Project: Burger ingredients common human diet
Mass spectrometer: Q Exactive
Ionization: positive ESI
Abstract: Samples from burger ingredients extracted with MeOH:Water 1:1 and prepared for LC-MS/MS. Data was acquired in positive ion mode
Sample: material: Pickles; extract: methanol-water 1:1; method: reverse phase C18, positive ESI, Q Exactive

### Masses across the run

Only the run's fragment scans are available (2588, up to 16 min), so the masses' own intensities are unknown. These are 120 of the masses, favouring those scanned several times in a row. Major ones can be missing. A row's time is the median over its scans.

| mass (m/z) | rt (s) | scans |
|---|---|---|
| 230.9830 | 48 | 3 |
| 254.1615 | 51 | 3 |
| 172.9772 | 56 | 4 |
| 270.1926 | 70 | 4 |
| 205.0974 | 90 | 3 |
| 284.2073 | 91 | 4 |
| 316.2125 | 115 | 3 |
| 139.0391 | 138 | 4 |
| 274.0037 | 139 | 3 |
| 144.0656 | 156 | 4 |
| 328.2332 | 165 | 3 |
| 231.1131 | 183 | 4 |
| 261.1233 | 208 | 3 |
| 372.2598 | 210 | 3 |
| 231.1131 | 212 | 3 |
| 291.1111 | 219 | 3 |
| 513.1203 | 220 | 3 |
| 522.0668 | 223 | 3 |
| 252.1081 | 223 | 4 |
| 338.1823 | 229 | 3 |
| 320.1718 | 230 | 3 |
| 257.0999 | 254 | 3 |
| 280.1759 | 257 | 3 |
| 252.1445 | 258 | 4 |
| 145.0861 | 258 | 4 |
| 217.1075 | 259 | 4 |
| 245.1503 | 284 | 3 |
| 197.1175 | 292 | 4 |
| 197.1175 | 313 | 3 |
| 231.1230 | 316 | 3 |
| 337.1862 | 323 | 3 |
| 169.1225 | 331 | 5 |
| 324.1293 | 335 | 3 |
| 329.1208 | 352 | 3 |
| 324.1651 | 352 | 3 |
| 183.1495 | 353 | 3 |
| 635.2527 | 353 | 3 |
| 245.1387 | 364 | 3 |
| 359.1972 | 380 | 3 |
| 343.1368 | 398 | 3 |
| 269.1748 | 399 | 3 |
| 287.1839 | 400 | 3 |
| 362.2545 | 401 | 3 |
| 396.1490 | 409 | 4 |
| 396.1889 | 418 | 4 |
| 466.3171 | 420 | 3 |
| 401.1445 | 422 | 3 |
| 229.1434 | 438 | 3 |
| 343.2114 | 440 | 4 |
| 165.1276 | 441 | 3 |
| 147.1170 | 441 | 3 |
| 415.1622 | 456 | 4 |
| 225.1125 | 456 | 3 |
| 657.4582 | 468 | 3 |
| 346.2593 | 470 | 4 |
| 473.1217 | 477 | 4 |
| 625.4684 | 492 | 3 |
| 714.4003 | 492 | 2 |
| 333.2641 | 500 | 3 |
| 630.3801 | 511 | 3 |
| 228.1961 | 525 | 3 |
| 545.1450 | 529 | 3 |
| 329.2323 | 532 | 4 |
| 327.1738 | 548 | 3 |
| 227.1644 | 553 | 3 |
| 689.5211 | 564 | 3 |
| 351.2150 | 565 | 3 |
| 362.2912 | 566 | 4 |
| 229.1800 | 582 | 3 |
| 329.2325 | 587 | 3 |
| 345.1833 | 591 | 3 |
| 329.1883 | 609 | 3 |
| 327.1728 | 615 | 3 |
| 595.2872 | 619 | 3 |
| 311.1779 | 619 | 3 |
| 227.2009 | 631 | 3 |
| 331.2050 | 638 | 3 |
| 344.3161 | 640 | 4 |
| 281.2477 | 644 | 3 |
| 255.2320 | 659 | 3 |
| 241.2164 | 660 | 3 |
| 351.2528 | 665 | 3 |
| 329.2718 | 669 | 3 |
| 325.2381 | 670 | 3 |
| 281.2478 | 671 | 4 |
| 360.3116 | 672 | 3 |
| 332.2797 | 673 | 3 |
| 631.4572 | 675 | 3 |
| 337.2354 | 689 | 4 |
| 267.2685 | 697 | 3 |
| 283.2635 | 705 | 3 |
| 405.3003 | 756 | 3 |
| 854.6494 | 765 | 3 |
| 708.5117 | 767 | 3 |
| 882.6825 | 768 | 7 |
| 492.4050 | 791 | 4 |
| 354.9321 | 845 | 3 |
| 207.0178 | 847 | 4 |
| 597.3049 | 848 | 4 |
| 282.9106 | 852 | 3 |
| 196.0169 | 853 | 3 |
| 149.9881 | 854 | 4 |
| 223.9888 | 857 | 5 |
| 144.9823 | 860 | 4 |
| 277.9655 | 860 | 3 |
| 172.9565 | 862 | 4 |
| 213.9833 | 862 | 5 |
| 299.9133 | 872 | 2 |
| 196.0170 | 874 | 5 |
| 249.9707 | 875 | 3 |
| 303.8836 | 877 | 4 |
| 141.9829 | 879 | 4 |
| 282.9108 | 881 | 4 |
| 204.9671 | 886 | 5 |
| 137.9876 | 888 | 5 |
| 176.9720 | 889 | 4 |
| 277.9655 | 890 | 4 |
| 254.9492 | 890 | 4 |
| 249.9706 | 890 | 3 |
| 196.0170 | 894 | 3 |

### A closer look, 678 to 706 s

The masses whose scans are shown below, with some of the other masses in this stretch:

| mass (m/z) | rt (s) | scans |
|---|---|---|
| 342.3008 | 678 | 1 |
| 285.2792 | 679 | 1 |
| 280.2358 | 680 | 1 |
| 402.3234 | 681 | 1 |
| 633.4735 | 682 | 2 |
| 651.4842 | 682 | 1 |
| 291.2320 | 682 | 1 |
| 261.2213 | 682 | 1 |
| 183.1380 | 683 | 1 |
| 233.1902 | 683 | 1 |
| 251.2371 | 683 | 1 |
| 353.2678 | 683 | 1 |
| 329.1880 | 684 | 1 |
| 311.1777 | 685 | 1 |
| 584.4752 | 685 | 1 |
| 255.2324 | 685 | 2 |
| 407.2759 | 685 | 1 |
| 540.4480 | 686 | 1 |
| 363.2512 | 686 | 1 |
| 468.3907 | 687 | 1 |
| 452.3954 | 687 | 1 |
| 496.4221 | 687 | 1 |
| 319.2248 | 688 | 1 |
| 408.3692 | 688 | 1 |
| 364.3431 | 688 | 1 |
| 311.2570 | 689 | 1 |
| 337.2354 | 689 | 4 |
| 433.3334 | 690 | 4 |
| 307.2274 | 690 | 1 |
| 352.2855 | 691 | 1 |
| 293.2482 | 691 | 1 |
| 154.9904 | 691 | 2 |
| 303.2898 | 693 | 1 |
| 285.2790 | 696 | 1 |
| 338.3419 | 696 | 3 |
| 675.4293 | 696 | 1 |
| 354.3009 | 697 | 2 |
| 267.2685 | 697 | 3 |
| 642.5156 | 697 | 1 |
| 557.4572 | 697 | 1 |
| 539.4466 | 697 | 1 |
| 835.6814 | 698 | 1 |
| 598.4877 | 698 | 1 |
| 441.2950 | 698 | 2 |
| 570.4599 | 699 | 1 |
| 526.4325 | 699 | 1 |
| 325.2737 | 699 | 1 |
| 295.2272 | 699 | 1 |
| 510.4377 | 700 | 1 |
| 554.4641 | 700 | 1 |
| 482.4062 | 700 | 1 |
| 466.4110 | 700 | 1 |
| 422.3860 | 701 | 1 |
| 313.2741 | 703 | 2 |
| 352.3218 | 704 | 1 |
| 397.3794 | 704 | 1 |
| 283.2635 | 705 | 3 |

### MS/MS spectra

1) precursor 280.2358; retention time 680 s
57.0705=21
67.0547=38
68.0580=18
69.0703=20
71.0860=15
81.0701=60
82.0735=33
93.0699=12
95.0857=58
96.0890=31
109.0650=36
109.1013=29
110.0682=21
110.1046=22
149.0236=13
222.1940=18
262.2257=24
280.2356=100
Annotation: Composition C18H31O2+; not identified further. The selected precursor is its M+1 isotope peak.

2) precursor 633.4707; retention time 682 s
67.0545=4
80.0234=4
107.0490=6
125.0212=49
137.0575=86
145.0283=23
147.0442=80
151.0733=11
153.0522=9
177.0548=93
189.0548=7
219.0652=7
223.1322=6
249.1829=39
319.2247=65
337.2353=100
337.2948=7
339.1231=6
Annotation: Tentative composition C36H66NaO7+. Another ion of the same compound would help confirm this.
Peak formulas, by exact mass:
- 107.0490 C7H7O+
- 125.0212 C4H6NaO3+
- 137.0575 C6H10NaO2+
- 145.0283 C9H5O2+
- 147.0442 C9H7O2+
- 151.0733 C7H12NaO2+
- 153.0522 C6H10NaO3+
- 177.0548 C10H9O3+
- 189.0548 C11H9O3+
- 219.0652 C12H11O4+
- 223.1322 C13H19O3+
- 249.1829 C14H26NaO2+
- 319.2247 C18H32NaO3+
- 337.2353 C18H34NaO4+

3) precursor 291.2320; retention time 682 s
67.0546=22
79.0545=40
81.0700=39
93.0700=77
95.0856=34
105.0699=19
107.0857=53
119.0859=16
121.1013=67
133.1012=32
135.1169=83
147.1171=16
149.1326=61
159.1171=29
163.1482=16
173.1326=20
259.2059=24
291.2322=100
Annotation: Composition C19H31O2+; not identified further. Class: Fatty Acyls.
Peak formulas, by exact mass:
- 67.0546 C5H7+
- 79.0545 C6H7+
- 81.0700 C6H9+
- 93.0700 C7H9+
- 95.0856 C7H11+
- 105.0699 C8H9+
- 107.0857 C8H11+
- 119.0859 C9H11+
- 147.1171 C11H15+
- 149.1326 C11H17+
- 159.1171 C12H15+
- 163.1482 C12H19+
- 173.1326 C13H17+
- 259.2059 C18H27O+ loss of CH4O
- 291.2322 C19H31O2+ precursor

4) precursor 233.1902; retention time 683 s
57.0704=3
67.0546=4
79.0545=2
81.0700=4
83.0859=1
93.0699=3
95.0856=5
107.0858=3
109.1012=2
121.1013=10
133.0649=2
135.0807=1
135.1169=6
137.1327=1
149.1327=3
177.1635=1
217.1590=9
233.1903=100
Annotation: Composition C16H25O+; not identified further.
Peak formulas, by exact mass:
- 57.0704 C4H9+
- 67.0546 C5H7+
- 79.0545 C6H7+
- 81.0700 C6H9+
- 83.0859 C6H11+
- 93.0699 C7H9+
- 95.0856 C7H11+
- 107.0858 C8H11+
- 109.1012 C8H13+
- 133.0649 C9H9O+
- 135.0807 C9H11O+ loss of C7H14
- 137.1327 C10H17+ loss of C6H8O
- 149.1327 C11H17+ loss of C5H8O
- 177.1635 C13H21+ loss of C3H4O
- 217.1590 C15H21O+ loss of CH4
- 233.1903 C16H25O+ precursor
Chance of each structure for C16H24O [M+H]+:
- 1-(2,6,6-Trimethyl-2-cyclohexen-1-yl)-1,6-heptadien-3-one, C=CCCC(=O)C=CC1C(C)=CCCC1(C)C: 0.07
- 2,6-ditert-butyl-4-ethenylphenol, C=Cc1cc(C(C)(C)C)c(O)c(C(C)(C)C)c1: 0.05
- none of these: 0.88

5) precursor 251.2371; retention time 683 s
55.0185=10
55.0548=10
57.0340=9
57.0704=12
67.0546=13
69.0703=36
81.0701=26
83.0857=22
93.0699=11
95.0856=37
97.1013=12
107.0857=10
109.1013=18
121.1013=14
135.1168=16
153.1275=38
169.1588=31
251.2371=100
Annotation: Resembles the [M+H-H2O]+ spectrum of FA 18:1 (m/z 265.2526); the precursor differs by -CH2. Ion formula C17H31O+. Treat the relationship as a lead only.
Peak formulas, by exact mass:
- 55.0548 C4H7+
- 57.0340 C3H5O+
- 57.0704 C4H9+
- 67.0546 C5H7+
- 69.0703 C5H9+
- 81.0701 C6H9+
- 83.0857 C6H11+
- 93.0699 C7H9+
- 95.0856 C7H11+
- 97.1013 C7H13+
- 107.0857 C8H11+
- 109.1013 C8H13+
- 153.1275 C10H17O+ loss of C7H14
- 251.2371 C17H31O+ precursor

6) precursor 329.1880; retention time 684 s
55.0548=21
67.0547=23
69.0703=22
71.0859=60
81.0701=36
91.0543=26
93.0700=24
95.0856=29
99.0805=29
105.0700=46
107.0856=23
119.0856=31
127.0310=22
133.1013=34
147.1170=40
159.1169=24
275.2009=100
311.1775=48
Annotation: Composition C19H30KO2+; not identified further. Another ion of the same compound would help confirm this.
Peak formulas, by exact mass:
- 55.0548 C4H7+
- 67.0547 C5H7+
- 69.0703 C5H9+
- 71.0859 C5H11+
- 81.0701 C6H9+
- 91.0543 C7H7+
- 93.0700 C7H9+
- 95.0856 C7H11+
- 99.0805 C6H11O+
- 105.0700 C8H9+
- 107.0856 C8H11+
- 119.0856 C9H11+
- 147.1170 C11H15+
- 159.1169 C12H15+
- 275.2009 C18H27O2+ loss of CH3K
- 311.1775 C19H28KO+ loss of H2O

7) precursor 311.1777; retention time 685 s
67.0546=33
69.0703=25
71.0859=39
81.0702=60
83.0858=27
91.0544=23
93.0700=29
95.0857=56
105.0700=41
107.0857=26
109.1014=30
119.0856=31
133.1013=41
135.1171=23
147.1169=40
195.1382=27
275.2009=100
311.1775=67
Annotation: Formula only (level 4): ion C18H28ClO2+; adduct uncertain.
Peak formulas, by exact mass:
- 67.0546 C5H7+
- 69.0703 C5H9+
- 71.0859 C5H11+
- 81.0702 C6H9+
- 83.0858 C6H11+
- 91.0544 C7H7+
- 93.0700 C7H9+
- 95.0857 C7H11+
- 105.0700 C8H9+
- 107.0857 C8H11+
- 109.1014 C8H13+
- 119.0856 C9H11+
- 147.1169 C11H15+
- 195.1382 C12H19O2+
- 275.2009 C18H27O2+ loss of HCl
- 311.1775 C18H28ClO2+ precursor

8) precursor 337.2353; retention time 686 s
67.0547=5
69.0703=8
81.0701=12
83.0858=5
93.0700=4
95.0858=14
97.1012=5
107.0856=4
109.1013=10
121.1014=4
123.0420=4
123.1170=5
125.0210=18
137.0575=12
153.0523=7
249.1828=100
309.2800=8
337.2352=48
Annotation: Tentative composition C18H34NaO4+. Another ion of the same compound would help confirm this.
Peak formulas, by exact mass:
- 67.0547 C5H7+
- 69.0703 C5H9+
- 81.0701 C6H9+
- 83.0858 C6H11+
- 95.0858 C7H11+
- 97.1012 C7H13+
- 109.1013 C8H13+
- 123.0420 C5H8NaO2+
- 123.1170 C9H15+
- 125.0210 C4H6NaO3+
- 137.0575 C6H10NaO2+
- 153.0523 C6H10NaO3+
- 249.1828 C14H26NaO2+ loss of C4H8O2
- 337.2352 C18H34NaO4+ precursor

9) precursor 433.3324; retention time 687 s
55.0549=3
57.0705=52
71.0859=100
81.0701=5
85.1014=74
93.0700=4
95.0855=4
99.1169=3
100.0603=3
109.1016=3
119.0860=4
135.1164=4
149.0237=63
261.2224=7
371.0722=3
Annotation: Likely formula C27H44O4 ([M+H]+, ion C27H45O4+). Class: Benzene and substituted derivatives.
Peak formulas, by exact mass:
- 57.0705 C4H9+
- 71.0859 C5H11+
- 81.0701 C6H9+
- 85.1014 C6H13+
- 149.0237 C8H5O3+
- 261.2224 C18H29O+
Chance of each structure for C27H44O4 [M+H]+:
- CC(C)CCCCCCCOC(=O)c1ccccc1C(=O)OCCCCCCC(C)C: 0.14
- 2-O-decyl 1-O-nonyl benzene-1,2-dicarboxylate, CCCCCCCCCCOC(=O)c1ccccc1C(=O)OCCCCCCCCC: 0.09
- none of these: 0.77

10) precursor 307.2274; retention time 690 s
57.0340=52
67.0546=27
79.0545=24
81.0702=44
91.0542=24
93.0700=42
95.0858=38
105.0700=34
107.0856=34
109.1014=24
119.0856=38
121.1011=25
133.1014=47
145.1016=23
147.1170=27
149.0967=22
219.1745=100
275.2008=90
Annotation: Composition C19H31O3+; not identified further.
Peak formulas, by exact mass:
- 57.0340 C3H5O+
- 67.0546 C5H7+
- 79.0545 C6H7+
- 81.0702 C6H9+
- 91.0542 C7H7+
- 93.0700 C7H9+
- 95.0858 C7H11+
- 105.0700 C8H9+
- 107.0856 C8H11+
- 109.1014 C8H13+
- 119.0856 C9H11+
- 145.1016 C11H13+
- 147.1170 C11H15+
- 149.0967 C10H13O+
- 219.1745 C15H23O+ loss of C4H8O2
- 275.2008 C18H27O2+ loss of CH4O

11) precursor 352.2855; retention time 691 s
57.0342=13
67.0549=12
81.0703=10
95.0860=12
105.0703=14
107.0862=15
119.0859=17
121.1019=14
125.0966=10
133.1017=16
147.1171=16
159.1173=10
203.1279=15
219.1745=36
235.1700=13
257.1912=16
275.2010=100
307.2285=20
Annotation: Composition C21H38NO3+; not identified further.
Peak formulas, by exact mass:
- 57.0342 C3H5O+
- 67.0549 C5H7+
- 81.0703 C6H9+
- 95.0860 C7H11+
- 105.0703 C8H9+
- 107.0862 C8H11+
- 119.0859 C9H11+
- 125.0966 C8H13O+
- 147.1171 C11H15+
- 159.1173 C12H15+
- 219.1745 C15H23O+
- 235.1700 C15H23O2+
- 257.1912 C18H25O+
- 275.2010 C18H27O2+

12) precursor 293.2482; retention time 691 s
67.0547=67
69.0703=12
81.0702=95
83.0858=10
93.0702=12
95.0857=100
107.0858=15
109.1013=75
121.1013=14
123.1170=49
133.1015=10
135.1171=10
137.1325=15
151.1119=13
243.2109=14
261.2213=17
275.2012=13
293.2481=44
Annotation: Composition C19H33O2+; not identified further. Class: Fatty Acyls.
Peak formulas, by exact mass:
- 67.0547 C5H7+
- 69.0703 C5H9+
- 81.0702 C6H9+
- 83.0858 C6H11+
- 93.0702 C7H9+
- 95.0857 C7H11+
- 107.0858 C8H11+
- 109.1013 C8H13+
- 123.1170 C9H15+
- 137.1325 C10H17+
- 151.1119 C10H15O+
- 243.2109 C18H27+
- 261.2213 C18H29O+ loss of CH4O
- 293.2481 C19H33O2+ precursor

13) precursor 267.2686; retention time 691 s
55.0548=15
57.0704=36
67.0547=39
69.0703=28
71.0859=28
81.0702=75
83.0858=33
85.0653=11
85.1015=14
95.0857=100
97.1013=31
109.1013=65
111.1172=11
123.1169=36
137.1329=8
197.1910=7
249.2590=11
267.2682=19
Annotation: Tentatively the lipid FOH 18:2 (C18H34O, [M+H]+).
Peak formulas, by exact mass:
- 55.0548 C4H7+
- 57.0704 C4H9+
- 67.0547 C5H7+
- 69.0703 C5H9+
- 71.0859 C5H11+
- 81.0702 C6H9+
- 83.0858 C6H11+
- 85.0653 C5H9O+
- 85.1015 C6H13+
- 95.0857 C7H11+
- 97.1013 C7H13+
- 109.1013 C8H13+
- 111.1172 C8H15+
- 123.1169 C9H15+
- 137.1329 C10H17+
- 197.1910 C13H25O+ loss of C5H10
- 249.2590 C18H33+ loss of H2O
- 267.2682 C18H35O+ precursor

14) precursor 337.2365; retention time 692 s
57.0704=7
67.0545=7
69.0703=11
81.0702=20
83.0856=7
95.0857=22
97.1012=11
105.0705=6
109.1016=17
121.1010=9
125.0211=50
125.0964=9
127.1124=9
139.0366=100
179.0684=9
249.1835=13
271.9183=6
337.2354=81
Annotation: Tentative composition C18H34NaO4+. Another ion of the same compound would help confirm this.
Peak formulas, by exact mass:
- 57.0704 C4H9+
- 67.0545 C5H7+
- 69.0703 C5H9+
- 81.0702 C6H9+
- 83.0856 C6H11+
- 95.0857 C7H11+
- 97.1012 C7H13+
- 105.0705 C8H9+
- 109.1016 C8H13+
- 125.0211 C4H6NaO3+
- 125.0964 C8H13O+
- 127.1124 C8H15O+
- 139.0366 C5H8NaO3+
- 179.0684 C8H12NaO3+
- 249.1835 C14H26NaO2+ loss of C4H8O2
- 337.2354 C18H34NaO4+ precursor

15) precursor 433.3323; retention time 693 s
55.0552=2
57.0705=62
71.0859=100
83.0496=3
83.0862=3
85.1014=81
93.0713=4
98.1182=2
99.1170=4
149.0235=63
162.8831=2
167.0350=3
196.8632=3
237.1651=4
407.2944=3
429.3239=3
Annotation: Likely formula C27H44O4 ([M+H]+, ion C27H45O4+). Class: Benzene and substituted derivatives.
Peak formulas, by exact mass:
- 57.0705 C4H9+
- 71.0859 C5H11+
- 85.1014 C6H13+
- 149.0235 C8H5O3+
Chance of each structure for C27H44O4 [M+H]+:
- CC(C)CCCCCCCOC(=O)c1ccccc1C(=O)OCCCCCCC(C)C: 0.14
- 2-O-decyl 1-O-nonyl benzene-1,2-dicarboxylate, CCCCCCCCCCOC(=O)c1ccccc1C(=O)OCCCCCCCCC: 0.09
- none of these: 0.77

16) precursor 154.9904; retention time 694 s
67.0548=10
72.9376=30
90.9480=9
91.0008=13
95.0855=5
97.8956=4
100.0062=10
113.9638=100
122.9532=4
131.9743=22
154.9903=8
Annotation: Reads as inorganic or metal-containing ion.

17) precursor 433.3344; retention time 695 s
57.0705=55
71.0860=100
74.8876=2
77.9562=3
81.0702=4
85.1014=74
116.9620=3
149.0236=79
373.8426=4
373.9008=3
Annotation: Tentative formulas, best first: C24H49O4S+, score 0.58. Top candidate: [M+H]+ of C24H48O4S. Assuming C24H49O4S+: fragments: 85.1014 C6H13+, 71.0860 C5H11+, 57.0705 C4H9+.

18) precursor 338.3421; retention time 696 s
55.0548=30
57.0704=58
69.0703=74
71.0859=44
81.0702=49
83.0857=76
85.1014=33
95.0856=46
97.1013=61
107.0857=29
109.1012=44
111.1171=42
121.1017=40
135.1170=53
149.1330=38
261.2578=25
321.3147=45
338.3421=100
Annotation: Likely formula C22H43NO ([M+H]+, ion C22H44NO+). Class: Fatty Acyls.
Peak formulas, by exact mass:
- 55.0548 C4H7+
- 57.0704 C4H9+
- 69.0703 C5H9+
- 71.0859 C5H11+
- 81.0702 C6H9+
- 83.0857 C6H11+
- 85.1014 C6H13+
- 95.0856 C7H11+
- 97.1013 C7H13+
- 107.0857 C8H11+
- 109.1012 C8H13+
- 111.1171 C8H15+
- 149.1330 C11H17+
- 261.2578 C19H33+
- 321.3147 C22H41O+ loss of NH3
- 338.3421 C22H44NO+ precursor

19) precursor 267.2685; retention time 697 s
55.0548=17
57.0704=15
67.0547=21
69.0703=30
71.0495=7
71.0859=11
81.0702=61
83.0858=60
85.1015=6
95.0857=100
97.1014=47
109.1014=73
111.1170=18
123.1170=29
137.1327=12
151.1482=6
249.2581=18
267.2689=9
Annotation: Composition C18H35O+; not identified further. Class: Fatty Acyls.
Peak formulas, by exact mass:
- 55.0548 C4H7+
- 57.0704 C4H9+
- 67.0547 C5H7+
- 69.0703 C5H9+
- 71.0495 C4H7O+
- 71.0859 C5H11+
- 81.0702 C6H9+
- 83.0858 C6H11+
- 85.1015 C6H13+
- 95.0857 C7H11+
- 97.1014 C7H13+
- 109.1014 C8H13+
- 111.1170 C8H15+
- 123.1170 C9H15+
- 137.1327 C10H17+
- 151.1482 C11H19+
- 249.2581 C18H33+ loss of H2O
- 267.2689 C18H35O+ precursor

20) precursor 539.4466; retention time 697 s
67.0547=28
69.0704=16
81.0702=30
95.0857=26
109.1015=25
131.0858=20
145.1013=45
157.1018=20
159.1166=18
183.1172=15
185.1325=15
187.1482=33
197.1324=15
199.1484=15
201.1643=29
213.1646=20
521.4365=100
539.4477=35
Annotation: Tentative composition C36H59O3+.
Peak formulas, by exact mass:
- 67.0547 C5H7+
- 69.0704 C5H9+
- 81.0702 C6H9+
- 95.0857 C7H11+
- 109.1015 C8H13+
- 131.0858 C10H11+
- 145.1013 C11H13+
- 157.1018 C12H13+
- 159.1166 C12H15+
- 183.1172 C14H15+
- 185.1325 C14H17+
- 187.1482 C14H19+
- 197.1324 C15H17+
- 199.1484 C15H19+
- 201.1643 C15H21+
- 213.1646 C16H21+
- 521.4365 C36H57O2+ loss of H2O
- 539.4477 C36H59O3+ precursor

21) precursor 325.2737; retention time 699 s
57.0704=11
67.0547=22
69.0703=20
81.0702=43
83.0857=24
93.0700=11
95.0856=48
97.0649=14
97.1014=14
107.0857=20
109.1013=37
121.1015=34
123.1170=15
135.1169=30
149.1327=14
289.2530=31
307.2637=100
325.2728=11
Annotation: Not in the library, but it fragments like FA 16:1 offset by +70.0419 = +C4H6O. Ion C20H37O3+, neutral C20H36O3. The scaffold is a hypothesis.
Peak formulas, by exact mass:
- 57.0704 C4H9+
- 67.0547 C5H7+
- 69.0703 C5H9+
- 81.0702 C6H9+
- 83.0857 C6H11+
- 93.0700 C7H9+
- 95.0856 C7H11+
- 97.0649 C6H9O+
- 97.1014 C7H13+
- 107.0857 C8H11+
- 109.1013 C8H13+
- 123.1170 C9H15+
- 149.1327 C11H17+
- 289.2530 C20H33O+ loss of 2 H2O
- 307.2637 C20H35O2+ loss of H2O
- 325.2728 C20H37O3+ precursor

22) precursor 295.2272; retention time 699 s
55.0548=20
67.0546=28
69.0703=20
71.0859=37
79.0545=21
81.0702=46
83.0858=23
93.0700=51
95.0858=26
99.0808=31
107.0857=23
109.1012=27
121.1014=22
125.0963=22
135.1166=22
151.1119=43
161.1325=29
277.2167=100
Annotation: Likely formula C18H30O3 ([M+H]+, ion C18H31O3+). Class: Fatty Acyls.
Peak formulas, by exact mass:
- 55.0548 C4H7+
- 67.0546 C5H7+
- 69.0703 C5H9+
- 71.0859 C5H11+
- 79.0545 C6H7+
- 81.0702 C6H9+
- 83.0858 C6H11+
- 93.0700 C7H9+
- 95.0858 C7H11+
- 99.0808 C6H11O+
- 107.0857 C8H11+
- 109.1012 C8H13+
- 125.0963 C8H13O+
- 151.1119 C10H15O+
- 161.1325 C12H17+
- 277.2167 C18H29O2+ loss of H2O

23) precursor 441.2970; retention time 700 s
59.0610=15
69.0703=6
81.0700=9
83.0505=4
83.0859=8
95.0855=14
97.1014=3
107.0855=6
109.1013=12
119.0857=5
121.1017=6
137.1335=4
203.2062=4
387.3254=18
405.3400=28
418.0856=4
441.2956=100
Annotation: Composition C26H42NaO4+; not identified further. Class: Benzene and substituted derivatives. Another ion of the same compound would help confirm this.
Peak formulas, by exact mass:
- 69.0703 C5H9+
- 81.0700 C6H9+
- 83.0859 C6H11+
- 95.0855 C7H11+
- 97.1014 C7H13+
- 107.0855 C8H11+
- 109.1013 C8H13+
- 119.0857 C9H11+
- 137.1335 C10H17+
- 441.2956 C26H42NaO4+ precursor

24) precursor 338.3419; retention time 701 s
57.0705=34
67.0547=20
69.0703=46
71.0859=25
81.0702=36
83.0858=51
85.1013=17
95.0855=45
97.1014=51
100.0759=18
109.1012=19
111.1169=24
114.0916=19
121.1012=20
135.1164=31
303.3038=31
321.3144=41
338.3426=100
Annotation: Likely formula C22H43NO ([M+H]+, ion C22H44NO+). Class: Fatty Acyls.
Peak formulas, by exact mass:
- 57.0705 C4H9+
- 67.0547 C5H7+
- 69.0703 C5H9+
- 71.0859 C5H11+
- 81.0702 C6H9+
- 83.0858 C6H11+
- 85.1013 C6H13+
- 95.0855 C7H11+
- 97.1014 C7H13+
- 100.0759 C5H10NO+
- 109.1012 C8H13+
- 111.1169 C8H15+
- 114.0916 C6H12NO+
- 303.3038 C22H39+ loss of H2O + NH3
- 321.3144 C22H41O+ loss of NH3
- 338.3426 C22H44NO+ precursor

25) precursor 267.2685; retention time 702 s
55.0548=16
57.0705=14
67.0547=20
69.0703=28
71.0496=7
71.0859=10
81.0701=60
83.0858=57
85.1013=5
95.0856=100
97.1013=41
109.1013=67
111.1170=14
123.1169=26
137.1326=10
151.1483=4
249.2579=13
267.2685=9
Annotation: Tentatively the lipid FOH 18:2 (C18H34O, [M+H]+).
Peak formulas, by exact mass:
- 55.0548 C4H7+
- 57.0705 C4H9+
- 67.0547 C5H7+
- 69.0703 C5H9+
- 71.0496 C4H7O+
- 71.0859 C5H11+
- 81.0701 C6H9+
- 83.0858 C6H11+
- 85.1013 C6H13+
- 95.0856 C7H11+
- 97.1013 C7H13+
- 109.1013 C8H13+
- 111.1170 C8H15+
- 123.1169 C9H15+
- 137.1326 C10H17+
- 151.1483 C11H19+
- 249.2579 C18H33+ loss of H2O
- 267.2685 C18H35O+ precursor

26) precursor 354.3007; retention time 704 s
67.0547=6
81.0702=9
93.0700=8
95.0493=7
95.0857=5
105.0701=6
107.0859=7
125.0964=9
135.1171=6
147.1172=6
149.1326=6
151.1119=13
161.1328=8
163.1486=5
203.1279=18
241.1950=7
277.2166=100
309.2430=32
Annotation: Composition C21H40NO3+; not identified further.
Peak formulas, by exact mass:
- 67.0547 C5H7+
- 81.0702 C6H9+
- 93.0700 C7H9+
- 95.0493 C6H7O+
- 95.0857 C7H11+
- 105.0701 C8H9+
- 107.0859 C8H11+
- 125.0964 C8H13O+
- 147.1172 C11H15+
- 149.1326 C11H17+
- 151.1119 C10H15O+
- 161.1328 C12H17+
- 163.1486 C12H19+
- 241.1950 C18H25+
- 277.2166 C18H29O2+
- 309.2430 C19H33O3+ loss of C2H7N

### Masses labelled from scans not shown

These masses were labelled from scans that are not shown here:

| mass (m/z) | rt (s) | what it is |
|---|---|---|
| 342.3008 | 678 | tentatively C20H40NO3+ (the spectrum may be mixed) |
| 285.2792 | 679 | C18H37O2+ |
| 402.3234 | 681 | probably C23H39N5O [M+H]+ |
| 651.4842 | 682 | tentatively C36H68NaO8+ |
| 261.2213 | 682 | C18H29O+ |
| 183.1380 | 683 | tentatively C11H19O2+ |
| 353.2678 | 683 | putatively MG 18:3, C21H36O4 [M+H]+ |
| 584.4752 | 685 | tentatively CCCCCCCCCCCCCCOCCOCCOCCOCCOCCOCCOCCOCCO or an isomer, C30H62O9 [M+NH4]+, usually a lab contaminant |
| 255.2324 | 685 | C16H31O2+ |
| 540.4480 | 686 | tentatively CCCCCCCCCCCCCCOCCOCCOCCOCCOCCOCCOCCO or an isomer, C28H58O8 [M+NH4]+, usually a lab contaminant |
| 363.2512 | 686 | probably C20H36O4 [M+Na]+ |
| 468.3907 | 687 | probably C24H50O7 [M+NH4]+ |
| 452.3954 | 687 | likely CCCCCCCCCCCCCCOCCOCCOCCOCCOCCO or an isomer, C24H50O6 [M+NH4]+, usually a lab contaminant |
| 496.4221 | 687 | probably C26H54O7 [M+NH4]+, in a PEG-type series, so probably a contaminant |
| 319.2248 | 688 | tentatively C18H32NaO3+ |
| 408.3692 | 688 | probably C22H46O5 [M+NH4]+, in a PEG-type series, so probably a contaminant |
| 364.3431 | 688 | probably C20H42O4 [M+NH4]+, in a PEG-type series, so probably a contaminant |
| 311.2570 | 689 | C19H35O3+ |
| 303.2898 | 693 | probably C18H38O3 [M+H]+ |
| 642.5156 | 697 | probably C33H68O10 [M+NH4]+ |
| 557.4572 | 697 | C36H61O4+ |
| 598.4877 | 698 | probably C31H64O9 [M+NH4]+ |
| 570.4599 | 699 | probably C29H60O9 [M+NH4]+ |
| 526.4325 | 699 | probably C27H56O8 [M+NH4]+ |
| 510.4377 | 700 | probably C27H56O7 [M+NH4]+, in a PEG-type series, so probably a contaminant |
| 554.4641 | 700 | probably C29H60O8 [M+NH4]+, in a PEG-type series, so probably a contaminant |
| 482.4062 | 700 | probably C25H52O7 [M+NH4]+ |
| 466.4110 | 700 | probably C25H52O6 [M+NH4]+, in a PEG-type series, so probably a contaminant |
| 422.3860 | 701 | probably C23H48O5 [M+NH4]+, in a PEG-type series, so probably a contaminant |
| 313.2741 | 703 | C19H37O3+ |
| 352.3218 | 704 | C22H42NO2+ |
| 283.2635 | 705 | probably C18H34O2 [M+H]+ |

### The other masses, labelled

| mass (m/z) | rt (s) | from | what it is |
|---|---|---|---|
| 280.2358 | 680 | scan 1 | perhaps an isotope peak of C18H31O2+ |
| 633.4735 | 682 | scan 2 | tentatively C36H66NaO7+ |
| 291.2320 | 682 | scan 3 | C19H31O2+ |
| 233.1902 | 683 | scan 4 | C16H25O+ |
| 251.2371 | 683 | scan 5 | C17H31O+ |
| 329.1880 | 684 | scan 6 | probably C19H30KO2+ |
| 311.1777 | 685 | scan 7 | C18H28ClO2+ |
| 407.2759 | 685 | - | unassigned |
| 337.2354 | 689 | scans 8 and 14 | tentatively C18H34NaO4+ |
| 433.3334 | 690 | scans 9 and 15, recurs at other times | probably C27H44O4 [M+H]+ (perhaps background, or a peak's tail) |
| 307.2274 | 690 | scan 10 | C19H31O3+ |
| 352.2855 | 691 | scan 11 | C21H38NO3+ |
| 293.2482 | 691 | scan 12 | C19H33O2+ |
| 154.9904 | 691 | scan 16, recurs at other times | probably an inorganic or metal-containing ion (perhaps background, or a peak's tail) |
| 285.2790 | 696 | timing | probably [M+H-H2O]+ of the molecule that gives 303.2898 (C18H38O3) |
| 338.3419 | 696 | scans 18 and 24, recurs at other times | probably C22H43NO [M+H]+ (perhaps background, or a peak's tail) |
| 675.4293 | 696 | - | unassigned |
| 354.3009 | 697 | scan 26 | C21H40NO3+ |
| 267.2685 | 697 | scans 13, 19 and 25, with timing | tentatively FOH 18:2, C18H34O [M+H]+, though it may just be [M+H-2H2O]+ of the molecule that gives 303.2898 (C18H38O3) |
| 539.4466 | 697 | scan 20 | tentatively C36H59O3+ |
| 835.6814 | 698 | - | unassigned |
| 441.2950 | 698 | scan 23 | probably C26H42NaO4+ |
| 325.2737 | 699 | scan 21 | C20H37O3+ |
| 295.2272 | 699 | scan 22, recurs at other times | probably C18H30O3 [M+H]+ (perhaps background, or a peak's tail) |
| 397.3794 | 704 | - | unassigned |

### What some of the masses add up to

- At 693 s, 2 masses probably come from one molecule, C18H38O3: 303.2898 [M+H]+ and 285.2790 [M+H-H2O]+.